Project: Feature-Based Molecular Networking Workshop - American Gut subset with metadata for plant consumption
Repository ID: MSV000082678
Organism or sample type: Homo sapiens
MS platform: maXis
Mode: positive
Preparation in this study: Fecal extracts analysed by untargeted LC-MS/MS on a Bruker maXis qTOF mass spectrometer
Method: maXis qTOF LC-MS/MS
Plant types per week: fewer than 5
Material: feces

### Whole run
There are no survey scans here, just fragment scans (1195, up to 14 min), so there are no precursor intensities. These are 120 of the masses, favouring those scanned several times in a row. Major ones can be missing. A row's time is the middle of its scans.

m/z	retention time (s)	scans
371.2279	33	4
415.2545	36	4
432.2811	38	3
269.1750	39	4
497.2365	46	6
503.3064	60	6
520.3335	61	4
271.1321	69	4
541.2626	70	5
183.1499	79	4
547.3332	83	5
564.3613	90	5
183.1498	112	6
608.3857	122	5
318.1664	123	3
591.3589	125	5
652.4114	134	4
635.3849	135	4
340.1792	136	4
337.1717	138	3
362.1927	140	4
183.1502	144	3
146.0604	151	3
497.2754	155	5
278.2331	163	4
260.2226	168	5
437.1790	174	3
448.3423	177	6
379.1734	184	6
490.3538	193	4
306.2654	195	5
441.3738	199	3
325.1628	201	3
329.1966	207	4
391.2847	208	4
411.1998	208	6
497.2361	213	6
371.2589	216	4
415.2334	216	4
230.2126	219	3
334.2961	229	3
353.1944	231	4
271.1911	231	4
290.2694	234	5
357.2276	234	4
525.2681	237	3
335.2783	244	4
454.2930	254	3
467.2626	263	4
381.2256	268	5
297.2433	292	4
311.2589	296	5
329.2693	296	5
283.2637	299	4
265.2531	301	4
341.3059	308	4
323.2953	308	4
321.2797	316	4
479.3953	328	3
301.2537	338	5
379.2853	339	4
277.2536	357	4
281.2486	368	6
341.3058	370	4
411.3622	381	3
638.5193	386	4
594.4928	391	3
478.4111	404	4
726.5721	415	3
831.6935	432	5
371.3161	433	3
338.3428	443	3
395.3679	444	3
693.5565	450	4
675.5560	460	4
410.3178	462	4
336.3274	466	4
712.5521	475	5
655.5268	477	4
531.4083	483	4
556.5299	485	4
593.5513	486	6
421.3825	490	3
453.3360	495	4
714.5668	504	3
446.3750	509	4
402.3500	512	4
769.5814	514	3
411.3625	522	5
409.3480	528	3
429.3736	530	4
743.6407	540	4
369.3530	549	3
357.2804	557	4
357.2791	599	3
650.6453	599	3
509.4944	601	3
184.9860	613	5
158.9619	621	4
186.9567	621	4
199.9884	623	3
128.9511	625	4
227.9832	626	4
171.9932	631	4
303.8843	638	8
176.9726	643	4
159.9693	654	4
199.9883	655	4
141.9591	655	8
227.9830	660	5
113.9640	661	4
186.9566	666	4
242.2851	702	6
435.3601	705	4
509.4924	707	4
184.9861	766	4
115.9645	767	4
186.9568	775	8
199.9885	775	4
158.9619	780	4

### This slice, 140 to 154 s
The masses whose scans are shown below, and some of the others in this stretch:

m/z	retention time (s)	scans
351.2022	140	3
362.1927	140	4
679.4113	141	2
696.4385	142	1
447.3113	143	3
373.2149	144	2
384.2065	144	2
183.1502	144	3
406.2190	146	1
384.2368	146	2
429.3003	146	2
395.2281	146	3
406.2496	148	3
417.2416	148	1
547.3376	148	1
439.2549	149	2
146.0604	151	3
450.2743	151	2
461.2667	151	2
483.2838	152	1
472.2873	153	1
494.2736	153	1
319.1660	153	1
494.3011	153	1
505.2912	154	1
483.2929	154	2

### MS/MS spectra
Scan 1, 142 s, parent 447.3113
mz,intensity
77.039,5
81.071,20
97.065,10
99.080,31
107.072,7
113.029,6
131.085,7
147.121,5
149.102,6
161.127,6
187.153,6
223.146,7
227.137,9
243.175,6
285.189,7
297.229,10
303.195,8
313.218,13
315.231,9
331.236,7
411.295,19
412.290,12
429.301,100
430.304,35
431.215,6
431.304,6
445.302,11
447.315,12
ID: The ion is C27H43O5+. (p = 0.99).
Candidates for C27H42O5 [M+H]+, with the chance of each:
- CC1CCC2(OC1)OC1CC3C4CCC5CC(O)CCC5(C)C4C(=O)C(O)C3(C)C1C2C, p=18%
- CC1CCC2(OC1)OC1CC3C4CC(=O)C5(O)CC(O)CCC5(C)C4CCC3(C)C1C2C, p=4%
- Leontogenin, CC1CCC2(OC1)OC1CC3C4C(CCC3(C)C1C2C)C1(C)CCC(O)CC1(O)C4C=O, p=3%
- something else, p=75%
Assigned peaks:
- m/z 447.315 C27H43O5+ precursor
- m/z 429.301 C27H41O4+ loss of H2O
- m/z 315.231 C21H31O2+
- m/z 313.218 C21H29O2+
- m/z 303.195 C19H27O3+
- m/z 243.175 C17H23O+
- m/z 131.085 C10H11+
- m/z 107.072 C4H11O3+
- m/z 99.080 C6H11O+
- m/z 97.065 C6H9O+
- m/z 81.071 C6H9+
- m/z 77.039 C6H5+

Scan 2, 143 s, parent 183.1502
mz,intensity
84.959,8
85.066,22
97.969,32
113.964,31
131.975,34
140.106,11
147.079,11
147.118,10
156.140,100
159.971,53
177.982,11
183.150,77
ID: Ion C10H19N2O+, likely [M+H]+ of C10H18N2O; structure open.

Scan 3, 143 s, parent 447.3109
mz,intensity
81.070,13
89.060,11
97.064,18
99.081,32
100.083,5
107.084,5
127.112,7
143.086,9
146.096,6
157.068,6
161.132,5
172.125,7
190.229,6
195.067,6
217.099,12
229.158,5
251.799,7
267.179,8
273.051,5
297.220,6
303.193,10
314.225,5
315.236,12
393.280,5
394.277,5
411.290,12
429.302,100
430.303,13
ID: Ion C27H43O5+, likely [M+H]+ of C27H42O5; structure open. (p = 0.71).
Candidates for C27H42O5 [M+H]+, with the chance of each:
- CC1CCC2(OC1)OC1CC3C4CCC5CC(O)CCC5(C)C4C(=O)C(O)C3(C)C1C2C, p=14%
- CC1CCC2(OC1)OC1CC3C4CC(=O)C5(O)CC(O)CCC5(C)C4CCC3(C)C1C2C, p=6%
- Leontogenin, CC1CCC2(OC1)OC1CC3C4C(CCC3(C)C1C2C)C1(C)CCC(O)CC1(O)C4C=O, p=4%
- something else, p=76%
Assigned peaks:
- m/z 429.302 C27H41O4+ loss of H2O
- m/z 411.290 C27H39O3+ loss of 2 H2O
- m/z 393.280 C27H37O2+ loss of 3 H2O
- m/z 297.220 C21H29O+
- m/z 229.158 C16H21O+
- m/z 195.067 C10H11O4+
- m/z 161.132 C12H17+
- m/z 143.086 C11H11+
- m/z 127.112 C8H15O+
- m/z 99.081 C6H11O+
- m/z 97.064 C6H9O+
- m/z 81.070 C6H9+

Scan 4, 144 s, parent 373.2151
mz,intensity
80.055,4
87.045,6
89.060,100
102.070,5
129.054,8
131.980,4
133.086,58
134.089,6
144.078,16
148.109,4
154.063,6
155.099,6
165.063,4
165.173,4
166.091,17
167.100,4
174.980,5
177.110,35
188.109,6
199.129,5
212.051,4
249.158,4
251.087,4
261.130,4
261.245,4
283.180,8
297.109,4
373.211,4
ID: Likely magnesium adduct ion: MgC11H33N4O8+. (p = 0.58)

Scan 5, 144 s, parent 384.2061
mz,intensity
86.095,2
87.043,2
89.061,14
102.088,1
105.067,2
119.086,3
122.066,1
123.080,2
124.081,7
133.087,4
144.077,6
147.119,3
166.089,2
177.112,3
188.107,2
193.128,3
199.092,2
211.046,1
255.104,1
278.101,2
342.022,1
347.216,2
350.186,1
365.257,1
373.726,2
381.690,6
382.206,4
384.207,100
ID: Small ions: 119.086 C9H11+, 89.061 C4H9O2+, 87.043 C4H7O2+. No formula scored well. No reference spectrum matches.

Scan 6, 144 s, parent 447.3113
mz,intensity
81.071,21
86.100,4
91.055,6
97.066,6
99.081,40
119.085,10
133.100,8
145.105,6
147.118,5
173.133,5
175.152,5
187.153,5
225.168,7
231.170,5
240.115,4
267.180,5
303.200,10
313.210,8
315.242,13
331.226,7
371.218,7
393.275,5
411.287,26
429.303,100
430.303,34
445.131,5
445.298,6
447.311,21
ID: Ion C27H43O5+, likely [M+H]+ of C27H42O5; structure open. (p = 0.77).
Candidates, with the chance of each:
- CC1CCC2(OC1)OC1CC3C4CCC5CC(O)CCC5(C)C4C(=O)C(O)C3(C)C1C2C as [M+H]+, p=15%
- Ecdysone, CC(C(O)CCC(C)(C)O)C1CCC2(O)C3=CC(=O)C4CC(O)C(O)CC4(C)C3CCC12C as [M+H-H2O]+, p=8%
- something else, p=77%
Assigned peaks:
- m/z 447.311 C27H43O5+ precursor
- m/z 429.303 C27H41O4+ loss of H2O
- m/z 331.226 C21H31O3+
- m/z 173.133 C13H17+
- m/z 147.118 C11H15+
- m/z 119.085 C9H11+
- m/z 99.081 C6H11O+
- m/z 97.066 C6H9O+
- m/z 91.055 C7H7+
- m/z 81.071 C6H9+

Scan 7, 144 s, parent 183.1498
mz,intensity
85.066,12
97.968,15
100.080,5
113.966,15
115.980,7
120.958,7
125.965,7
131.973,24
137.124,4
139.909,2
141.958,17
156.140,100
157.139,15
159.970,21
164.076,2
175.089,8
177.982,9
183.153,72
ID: Losses from the precursor: HCN to 156.140. Small ions: 156.140 C9H18NO+. No formula scored well. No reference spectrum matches.

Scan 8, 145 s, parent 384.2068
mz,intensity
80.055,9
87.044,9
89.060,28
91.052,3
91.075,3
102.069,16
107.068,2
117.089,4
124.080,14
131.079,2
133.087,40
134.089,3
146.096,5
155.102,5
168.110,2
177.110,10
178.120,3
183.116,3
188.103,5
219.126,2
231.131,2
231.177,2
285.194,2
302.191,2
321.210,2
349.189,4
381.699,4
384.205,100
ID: Small ions: 133.087 C6H13O3+, 91.075 C4H11O2+, 89.060 C4H9O2+, 87.044 C4H7O2+. No formula scored well. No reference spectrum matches.

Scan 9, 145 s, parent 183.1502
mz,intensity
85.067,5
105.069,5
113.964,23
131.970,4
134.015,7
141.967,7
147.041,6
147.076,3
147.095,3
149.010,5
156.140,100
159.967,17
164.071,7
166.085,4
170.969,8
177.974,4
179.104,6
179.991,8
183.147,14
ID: The ion is C10H19N2O+. This scan alone may not settle the call. Much of the strong signal is not assigned to this ion.

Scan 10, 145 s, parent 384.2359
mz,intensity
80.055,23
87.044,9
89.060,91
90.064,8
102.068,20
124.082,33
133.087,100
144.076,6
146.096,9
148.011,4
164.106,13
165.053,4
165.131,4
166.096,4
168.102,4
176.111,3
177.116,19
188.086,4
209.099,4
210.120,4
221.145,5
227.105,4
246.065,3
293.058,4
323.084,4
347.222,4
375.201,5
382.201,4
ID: Small ions: 144.076 C5H10N3O2+, 89.060 C4H9O2+, 87.044 C4H7O2+. No formula scored well. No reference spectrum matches.

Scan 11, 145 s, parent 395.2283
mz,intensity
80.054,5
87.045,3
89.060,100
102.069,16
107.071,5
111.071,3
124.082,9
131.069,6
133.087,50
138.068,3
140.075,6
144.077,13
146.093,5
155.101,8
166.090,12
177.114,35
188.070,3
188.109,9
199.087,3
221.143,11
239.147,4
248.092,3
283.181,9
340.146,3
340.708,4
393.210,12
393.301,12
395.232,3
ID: Likely magnesium adduct ion: MgC18H33N3O5+. (p = 0.52)

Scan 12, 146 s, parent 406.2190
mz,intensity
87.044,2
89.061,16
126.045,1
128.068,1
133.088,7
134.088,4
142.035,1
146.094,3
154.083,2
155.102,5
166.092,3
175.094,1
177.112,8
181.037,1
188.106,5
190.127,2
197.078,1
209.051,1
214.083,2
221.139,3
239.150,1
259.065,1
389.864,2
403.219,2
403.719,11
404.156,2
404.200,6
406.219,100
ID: Small ions: 89.061 C4H9O2+, 87.044 C4H7O2+. No formula scored well. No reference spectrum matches.

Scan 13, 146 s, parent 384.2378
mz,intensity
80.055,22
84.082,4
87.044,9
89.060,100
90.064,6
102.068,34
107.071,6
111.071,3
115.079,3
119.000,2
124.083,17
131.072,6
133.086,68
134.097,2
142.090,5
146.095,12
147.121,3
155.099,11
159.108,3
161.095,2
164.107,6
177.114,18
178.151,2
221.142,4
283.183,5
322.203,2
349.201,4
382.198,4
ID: Small ions: 107.071 C4H11O3+, 89.060 C4H9O2+, 87.044 C4H7O2+. Tentative formulas, best first: C20H34NO6+ 0.45. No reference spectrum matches.

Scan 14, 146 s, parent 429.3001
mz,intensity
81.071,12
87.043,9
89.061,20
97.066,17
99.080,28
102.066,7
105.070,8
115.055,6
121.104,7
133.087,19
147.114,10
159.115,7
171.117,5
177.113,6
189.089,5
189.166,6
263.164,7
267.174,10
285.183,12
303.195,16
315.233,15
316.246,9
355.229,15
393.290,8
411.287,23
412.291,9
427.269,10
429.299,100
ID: Ion C27H41O4+, likely [M+H]+ of C27H40O4; structure open. (p = 0.84).
Candidates for C27H40O4 [M+H]+, with the chance of each:
- CC1CCC2(OC1)OC1CC3C4CC(O)C5=CC(=O)CCC5(C)C4CCC3(C)C1C2C, p=13%
- 9-Dehydrohecogenin, CC1CCC2(OC1)OC1CC3C4CCC5CC(O)CCC5(C)C4=CC(=O)C3(C)C1C2C, p=6%
- something else, p=81%
Assigned peaks:
- m/z 429.299 C27H41O4+ precursor
- m/z 355.229 C23H31O3+ loss of C4H10O
- m/z 315.233 C21H31O2+
- m/z 303.195 C19H27O3+
- m/z 267.174 C19H23O+
- m/z 263.164 C16H23O3+
- m/z 171.117 C13H15+
- m/z 115.055 C9H7+
- m/z 105.070 C8H9+
- m/z 99.080 C6H11O+
- m/z 97.066 C6H9O+
- m/z 81.071 C6H9+

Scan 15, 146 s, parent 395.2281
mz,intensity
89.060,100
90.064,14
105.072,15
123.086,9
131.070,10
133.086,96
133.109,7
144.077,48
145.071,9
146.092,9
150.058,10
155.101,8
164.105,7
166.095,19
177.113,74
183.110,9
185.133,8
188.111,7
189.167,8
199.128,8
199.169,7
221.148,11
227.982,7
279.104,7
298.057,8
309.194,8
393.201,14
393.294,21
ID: Tentative composition C18H35O9+. (p = 0.60).
Assigned peaks:
- m/z 309.194 C14H29O7+ loss of C4H6O2
- m/z 199.169 C12H23O2+
- m/z 185.133 C14H17+
- m/z 177.113 C8H17O4+
- m/z 133.086 C6H13O3+
- m/z 131.070 C6H11O3+
- m/z 89.060 C4H9O2+

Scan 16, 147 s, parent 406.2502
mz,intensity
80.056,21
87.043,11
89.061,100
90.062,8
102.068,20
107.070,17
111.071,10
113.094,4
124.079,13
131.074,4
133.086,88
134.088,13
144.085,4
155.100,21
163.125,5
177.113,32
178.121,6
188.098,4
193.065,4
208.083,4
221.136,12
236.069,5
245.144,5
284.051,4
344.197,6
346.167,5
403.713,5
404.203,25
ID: Small ions: 107.070 C4H11O3+, 89.061 C4H9O2+, 87.043 C4H7O2+. No formula scored well. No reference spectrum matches.

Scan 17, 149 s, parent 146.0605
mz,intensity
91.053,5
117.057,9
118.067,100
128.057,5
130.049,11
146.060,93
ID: The ion is C9H8NO+. (p = 1.00).
Assigned peaks:
- m/z 146.060 C9H8NO+ precursor
- m/z 118.067 C8H8N+ loss of CO

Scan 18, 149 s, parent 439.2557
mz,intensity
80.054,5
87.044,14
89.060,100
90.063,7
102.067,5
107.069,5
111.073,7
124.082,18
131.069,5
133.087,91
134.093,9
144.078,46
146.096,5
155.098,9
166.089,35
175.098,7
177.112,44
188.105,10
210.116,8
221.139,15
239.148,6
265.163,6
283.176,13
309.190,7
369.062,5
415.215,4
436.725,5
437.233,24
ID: Small ions: 133.087 C6H13O3+, 89.060 C4H9O2+, 87.044 C4H7O2+. No formula scored well. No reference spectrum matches.

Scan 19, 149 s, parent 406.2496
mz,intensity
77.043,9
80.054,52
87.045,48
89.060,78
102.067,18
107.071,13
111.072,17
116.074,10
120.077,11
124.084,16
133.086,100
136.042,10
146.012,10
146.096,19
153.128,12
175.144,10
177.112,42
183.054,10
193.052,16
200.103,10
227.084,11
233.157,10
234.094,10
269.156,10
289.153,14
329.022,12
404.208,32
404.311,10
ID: Small ions: 107.071 C4H11O3+, 89.060 C4H9O2+, 87.045 C4H7O2+. No formula scored well. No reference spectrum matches.

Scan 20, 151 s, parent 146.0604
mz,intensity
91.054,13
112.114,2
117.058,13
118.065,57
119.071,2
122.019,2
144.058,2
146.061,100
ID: The ion is C9H8NO+. (p = 1.00).
Assigned peaks:
- m/z 118.065 C8H8N+ loss of CO
- m/z 117.058 C8H7N+•
- m/z 91.054 C7H7+ loss of C2HNO

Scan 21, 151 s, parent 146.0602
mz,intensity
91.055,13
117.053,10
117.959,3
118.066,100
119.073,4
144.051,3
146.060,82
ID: The ion is C9H8NO+. (p = 1.00).
Assigned peaks:
- m/z 146.060 C9H8NO+ precursor
- m/z 118.066 C8H8N+ loss of CO
- m/z 91.055 C7H7+ loss of C2HNO

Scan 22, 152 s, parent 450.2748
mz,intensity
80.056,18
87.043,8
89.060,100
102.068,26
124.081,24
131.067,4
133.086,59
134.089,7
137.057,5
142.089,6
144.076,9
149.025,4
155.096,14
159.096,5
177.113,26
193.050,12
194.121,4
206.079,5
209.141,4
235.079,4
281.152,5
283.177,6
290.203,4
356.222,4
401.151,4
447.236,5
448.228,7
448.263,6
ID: Small ions: 144.076 C5H10N3O2+, 89.060 C4H9O2+. No formula scored well. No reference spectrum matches.

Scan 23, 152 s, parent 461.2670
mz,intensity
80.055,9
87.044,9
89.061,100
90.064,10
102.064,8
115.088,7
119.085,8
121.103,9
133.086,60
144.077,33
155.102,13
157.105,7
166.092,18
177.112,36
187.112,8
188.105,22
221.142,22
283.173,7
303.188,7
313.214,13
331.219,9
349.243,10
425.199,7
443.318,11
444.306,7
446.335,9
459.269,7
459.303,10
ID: Small ions: 115.088 C5H11N2O+, 89.061 C4H9O2+, 87.044 C4H7O2+. No formula scored well. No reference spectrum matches.

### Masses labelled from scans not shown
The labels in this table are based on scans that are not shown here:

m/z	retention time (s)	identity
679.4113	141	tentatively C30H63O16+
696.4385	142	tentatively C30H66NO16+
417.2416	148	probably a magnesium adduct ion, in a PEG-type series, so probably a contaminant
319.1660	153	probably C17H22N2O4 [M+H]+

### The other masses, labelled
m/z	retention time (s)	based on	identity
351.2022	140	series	probably a PEG-type polymer or detergent, one of a series with steps of C2H4O
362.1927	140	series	probably a PEG-type polymer or detergent, one of a series with steps of C2H4O
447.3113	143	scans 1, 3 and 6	probably C27H42O5 [M+H]+
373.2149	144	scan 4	probably a magnesium adduct ion, in a PEG-type series, so probably a contaminant
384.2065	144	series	probably a PEG-type polymer or detergent, one of a series with steps of C2H4O
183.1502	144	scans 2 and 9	probably C10H18N2O [M+H]+
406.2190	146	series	probably a PEG-type polymer or detergent, one of a series with steps of C2H4O
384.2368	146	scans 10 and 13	unknown
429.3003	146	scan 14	probably C27H40O4 [M+H]+
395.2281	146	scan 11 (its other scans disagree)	probably a magnesium adduct ion, in a PEG-type series, so probably a contaminant
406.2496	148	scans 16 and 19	unknown
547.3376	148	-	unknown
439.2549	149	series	probably a PEG-type polymer or detergent, one of a series with steps of C2H4O
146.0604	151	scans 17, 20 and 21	C9H8NO+
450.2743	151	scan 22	unknown
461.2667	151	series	probably a PEG-type polymer or detergent, one of a series with steps of C2H4O
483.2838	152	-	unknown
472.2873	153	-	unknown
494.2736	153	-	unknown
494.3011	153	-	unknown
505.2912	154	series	probably a PEG-type polymer or detergent, one of a series with steps of C2H4O
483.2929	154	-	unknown